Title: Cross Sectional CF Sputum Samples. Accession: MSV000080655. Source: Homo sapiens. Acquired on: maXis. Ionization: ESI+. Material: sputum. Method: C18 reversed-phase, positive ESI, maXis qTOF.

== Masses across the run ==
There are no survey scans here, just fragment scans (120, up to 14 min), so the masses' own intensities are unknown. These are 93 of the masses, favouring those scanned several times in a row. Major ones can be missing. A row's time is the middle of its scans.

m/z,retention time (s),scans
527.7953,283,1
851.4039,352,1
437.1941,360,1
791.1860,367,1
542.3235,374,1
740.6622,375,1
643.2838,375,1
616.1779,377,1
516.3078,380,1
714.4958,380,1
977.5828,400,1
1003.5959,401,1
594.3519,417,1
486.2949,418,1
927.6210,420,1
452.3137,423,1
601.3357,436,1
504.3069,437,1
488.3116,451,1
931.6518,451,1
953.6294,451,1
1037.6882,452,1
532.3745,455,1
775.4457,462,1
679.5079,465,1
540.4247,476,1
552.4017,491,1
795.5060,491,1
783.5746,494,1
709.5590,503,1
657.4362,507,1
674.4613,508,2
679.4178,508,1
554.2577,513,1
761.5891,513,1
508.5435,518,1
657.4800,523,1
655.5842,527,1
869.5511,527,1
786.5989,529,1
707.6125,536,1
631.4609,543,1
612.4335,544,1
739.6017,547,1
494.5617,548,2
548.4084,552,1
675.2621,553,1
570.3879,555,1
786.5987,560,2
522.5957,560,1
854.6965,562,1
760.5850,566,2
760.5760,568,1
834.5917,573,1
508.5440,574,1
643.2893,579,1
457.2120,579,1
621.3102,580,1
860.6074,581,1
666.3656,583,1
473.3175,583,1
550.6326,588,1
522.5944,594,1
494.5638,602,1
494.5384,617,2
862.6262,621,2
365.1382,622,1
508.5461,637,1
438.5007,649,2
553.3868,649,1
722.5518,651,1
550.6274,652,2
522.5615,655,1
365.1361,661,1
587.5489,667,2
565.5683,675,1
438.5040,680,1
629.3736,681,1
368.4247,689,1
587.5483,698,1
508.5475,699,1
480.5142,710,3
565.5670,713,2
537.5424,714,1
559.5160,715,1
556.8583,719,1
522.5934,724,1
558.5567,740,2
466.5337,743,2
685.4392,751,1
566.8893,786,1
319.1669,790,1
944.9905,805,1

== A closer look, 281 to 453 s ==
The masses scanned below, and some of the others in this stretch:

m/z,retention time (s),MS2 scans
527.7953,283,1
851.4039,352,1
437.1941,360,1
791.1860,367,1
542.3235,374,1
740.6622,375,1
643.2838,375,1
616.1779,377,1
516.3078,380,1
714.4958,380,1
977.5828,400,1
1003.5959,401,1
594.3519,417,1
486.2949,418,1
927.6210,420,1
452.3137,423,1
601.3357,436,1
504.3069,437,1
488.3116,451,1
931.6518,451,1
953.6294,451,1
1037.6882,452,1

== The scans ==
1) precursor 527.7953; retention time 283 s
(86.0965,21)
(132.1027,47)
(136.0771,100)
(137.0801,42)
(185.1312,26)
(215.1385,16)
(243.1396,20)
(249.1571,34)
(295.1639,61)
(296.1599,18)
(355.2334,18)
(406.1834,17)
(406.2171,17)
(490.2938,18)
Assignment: Low-mass fragments fit 132.1027 C6H14NO2+, 86.0965 C5H12N+. Commonly read as 86.0965 (leucine or isoleucine immonium), though other structures fit. No formula scored well. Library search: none.

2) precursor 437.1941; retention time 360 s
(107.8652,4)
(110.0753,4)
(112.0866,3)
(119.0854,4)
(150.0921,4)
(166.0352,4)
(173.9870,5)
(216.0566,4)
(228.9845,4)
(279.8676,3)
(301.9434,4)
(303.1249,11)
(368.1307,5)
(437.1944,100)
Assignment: Ion formula probably C24H30NaO6+. This scan alone may not settle the call.

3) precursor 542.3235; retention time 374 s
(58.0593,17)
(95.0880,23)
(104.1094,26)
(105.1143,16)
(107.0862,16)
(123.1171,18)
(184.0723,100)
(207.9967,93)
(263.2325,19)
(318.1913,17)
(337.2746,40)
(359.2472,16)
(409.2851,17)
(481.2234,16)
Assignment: Ion formula C28H49NO7P+; adduct and structure open.

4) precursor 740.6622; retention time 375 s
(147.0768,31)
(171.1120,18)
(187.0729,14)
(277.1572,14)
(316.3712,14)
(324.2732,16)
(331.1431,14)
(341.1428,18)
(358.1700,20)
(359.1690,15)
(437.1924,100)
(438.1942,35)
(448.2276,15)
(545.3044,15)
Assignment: No formula scored well. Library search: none.

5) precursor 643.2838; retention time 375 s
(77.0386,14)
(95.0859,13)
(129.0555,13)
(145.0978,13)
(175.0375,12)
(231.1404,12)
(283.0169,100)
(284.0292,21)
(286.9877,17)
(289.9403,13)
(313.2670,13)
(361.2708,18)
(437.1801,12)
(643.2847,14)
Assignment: Tentatively the lipid LPI 20:4 (C29H49O12P, [M+Na]+). This scan alone may not settle the call. (p = 0.69).
Fragment ions: 643.2847: precursor; 361.2708: C21H38NaO3+; 129.0555: C6H9O3+; 95.0859: C7H11+; 77.0386: C6H5+

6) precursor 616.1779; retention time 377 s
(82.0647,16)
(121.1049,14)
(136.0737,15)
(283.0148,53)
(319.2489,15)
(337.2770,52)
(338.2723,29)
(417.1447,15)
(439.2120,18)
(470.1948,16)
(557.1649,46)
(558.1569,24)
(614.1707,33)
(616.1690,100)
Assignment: Low-mass fragments fit 82.0647 C5H8N+. No formula scored well. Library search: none.

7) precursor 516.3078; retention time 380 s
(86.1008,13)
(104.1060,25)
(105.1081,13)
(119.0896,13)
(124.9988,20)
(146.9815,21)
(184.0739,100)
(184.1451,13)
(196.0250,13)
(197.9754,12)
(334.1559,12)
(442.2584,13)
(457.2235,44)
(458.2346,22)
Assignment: Likely formula C26H46NO7P ([M+H]+, ion C26H47NO7P+).

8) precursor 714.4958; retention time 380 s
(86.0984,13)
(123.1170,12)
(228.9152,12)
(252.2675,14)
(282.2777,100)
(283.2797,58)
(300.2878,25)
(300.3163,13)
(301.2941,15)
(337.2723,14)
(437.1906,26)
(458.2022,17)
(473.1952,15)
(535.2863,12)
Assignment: Low-mass fragments fit 123.1170 C9H15+. No formula scored well. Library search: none.

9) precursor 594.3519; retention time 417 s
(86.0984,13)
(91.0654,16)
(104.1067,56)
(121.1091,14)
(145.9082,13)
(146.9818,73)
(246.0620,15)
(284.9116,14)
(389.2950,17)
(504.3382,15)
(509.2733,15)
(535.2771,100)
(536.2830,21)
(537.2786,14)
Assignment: Likely formula C30H54NO7P ([M+Na]+, ion C30H54NNaO7P+). (p = 0.75).
Fragment ions: 537.2786: C26H45NNaO7P+•; 535.2771: C27H45NaO7P+ (C3H9N lost); 504.3382: C30H49O4P+•; 146.9818: C2H5NaO4P+; 104.1067: C5H14NO+

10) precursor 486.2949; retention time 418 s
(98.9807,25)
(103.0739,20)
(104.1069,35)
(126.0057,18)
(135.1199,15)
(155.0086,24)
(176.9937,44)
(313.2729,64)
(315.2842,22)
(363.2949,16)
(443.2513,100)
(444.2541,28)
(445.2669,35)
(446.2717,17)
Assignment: Ion formula probably C23H46NNaO6P+.

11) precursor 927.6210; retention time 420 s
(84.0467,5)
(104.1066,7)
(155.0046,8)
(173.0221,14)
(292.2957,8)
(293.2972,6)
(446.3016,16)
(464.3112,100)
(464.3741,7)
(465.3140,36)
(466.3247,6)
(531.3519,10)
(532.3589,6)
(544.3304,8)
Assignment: Tentatively the lipid LPE O-18:2 (C23H46NO6P, [2M+H]+). Another ion of the same compound would help confirm this. (p = 0.68).
Fragment ions: 532.3589: C24H55NO9P+; 464.3741: C28H50NO4+; 464.3112: C23H47NO6P+; 446.3016: C23H45NO5P+; 104.1066: C5H14NO+

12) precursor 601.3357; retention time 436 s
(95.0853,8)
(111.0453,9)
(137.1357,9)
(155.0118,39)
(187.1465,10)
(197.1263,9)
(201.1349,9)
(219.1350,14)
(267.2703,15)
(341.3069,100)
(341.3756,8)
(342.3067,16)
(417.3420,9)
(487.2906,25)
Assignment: Tentatively the lipid LPI 18:0 (C27H53O12P, [M+H]+). (p = 0.59).
Fragment ions: 487.2906: C25H43O9+; 341.3756: C23H49O+; 341.3069: C21H41O3+; 95.0853: C7H11+

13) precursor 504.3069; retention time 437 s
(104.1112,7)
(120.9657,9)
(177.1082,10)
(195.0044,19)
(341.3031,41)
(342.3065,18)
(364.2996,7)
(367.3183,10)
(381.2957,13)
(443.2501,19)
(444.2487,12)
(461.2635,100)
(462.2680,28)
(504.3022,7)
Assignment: Tentatively the lipid LPE 18:0 (C23H48NO7P, [M+Na]+). (p = 0.60).
Fragment ions: 504.3022: precursor; 461.2635: C21H43NaO7P+ (C2H5N lost); 444.2487: C20H40NNaO6P+ (C3H8O lost); 443.2501: C21H41NaO6P+ (C2H7NO lost); 381.2957: C21H42NaO4+ (C2H6NO3P lost); 367.3183: C21H44NaO3+ (C2H4NO4P lost); 364.2996: C19H43NO3P+ (C4H5NaO4 lost); 341.3031: C21H41O3+ (C2H7NNaO4P lost)

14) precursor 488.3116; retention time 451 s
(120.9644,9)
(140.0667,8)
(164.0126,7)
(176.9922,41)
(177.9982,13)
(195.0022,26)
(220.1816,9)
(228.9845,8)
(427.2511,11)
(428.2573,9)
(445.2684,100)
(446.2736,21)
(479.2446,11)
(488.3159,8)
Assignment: Tentatively the lipid LPE O-18:1 (C23H48NO6P, [M+Na]+). (p = 0.62).
Fragment ions: 488.3159: precursor; 445.2684: C21H43NaO6P+ (C2H5N lost); 195.0022: C3H9NaO6P+; 176.9922: C3H7NaO5P+

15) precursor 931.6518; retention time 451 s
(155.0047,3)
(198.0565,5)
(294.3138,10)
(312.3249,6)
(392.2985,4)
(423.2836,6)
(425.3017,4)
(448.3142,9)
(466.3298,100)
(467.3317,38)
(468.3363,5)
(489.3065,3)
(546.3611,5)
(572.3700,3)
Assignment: Comes out with scan 14, and the two masses fit one molecule, C23H48NO6P, as [M+Na]+ there and [2M+H]+ here. So this ion is probably C46H97N2O12P2+.
Fragment ions: 546.3611: C28H52NO9+; 392.2985: C20H42NO6+; 312.3249: C20H42NO+; 294.3138: C20H40N+

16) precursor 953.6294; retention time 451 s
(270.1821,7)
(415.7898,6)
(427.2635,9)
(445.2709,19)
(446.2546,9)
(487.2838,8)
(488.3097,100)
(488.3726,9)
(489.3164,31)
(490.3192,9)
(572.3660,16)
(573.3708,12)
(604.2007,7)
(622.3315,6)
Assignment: Comes out with scan 14, and the two masses fit one molecule, C23H48NO6P, as [M+Na]+ there and [2M+Na]+ here. Tentatively the lipid LPE O-18:1 (C23H48NO6P, [2M+Na]+). Another ion of the same compound would help confirm this. (p = 0.58)

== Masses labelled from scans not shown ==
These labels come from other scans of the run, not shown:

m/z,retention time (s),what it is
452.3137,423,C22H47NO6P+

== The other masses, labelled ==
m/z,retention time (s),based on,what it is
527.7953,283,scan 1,not assigned
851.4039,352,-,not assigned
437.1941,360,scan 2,tentatively C24H30NaO6+
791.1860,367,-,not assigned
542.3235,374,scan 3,probably C28H49NO7P+
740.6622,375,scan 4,not assigned
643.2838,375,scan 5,"tentatively LPI 20:4, C29H49O12P [M+Na]+"
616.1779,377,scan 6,not assigned
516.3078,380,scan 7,probably C26H46NO7P [M+H]+
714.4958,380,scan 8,not assigned
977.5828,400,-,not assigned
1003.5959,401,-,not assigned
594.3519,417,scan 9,probably C30H54NO7P [M+Na]+
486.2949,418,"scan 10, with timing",probably [M+Na]+ of the molecule that gives 927.6210 (tentatively LPE O-18:2)
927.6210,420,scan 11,"tentatively LPE O-18:2, C23H46NO6P [2M+H]+"
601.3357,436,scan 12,"tentatively LPI 18:0, C27H53O12P [M+H]+"
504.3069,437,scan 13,"tentatively LPE 18:0, C23H48NO7P [M+Na]+"
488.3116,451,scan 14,"tentatively LPE O-18:1, C23H48NO6P [M+Na]+"
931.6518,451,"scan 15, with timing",probably [2M+H]+ of the molecule that gives 488.3116 (tentatively LPE O-18:1)
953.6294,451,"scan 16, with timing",probably [2M+Na]+ of the molecule that gives 488.3116 (tentatively LPE O-18:1)
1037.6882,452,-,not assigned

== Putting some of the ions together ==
- At 420 s, 2 masses probably come from one molecule, tentatively LPE O-18:2 (C23H46NO6P): 927.6210 [2M+H]+ and 486.2949 [M+Na]+.
- At 451 s, 3 masses probably come from one molecule, tentatively LPE O-18:1 (C23H48NO6P): 488.3116 [M+Na]+, 931.6518 [2M+H]+ and 953.6294 [2M+Na]+.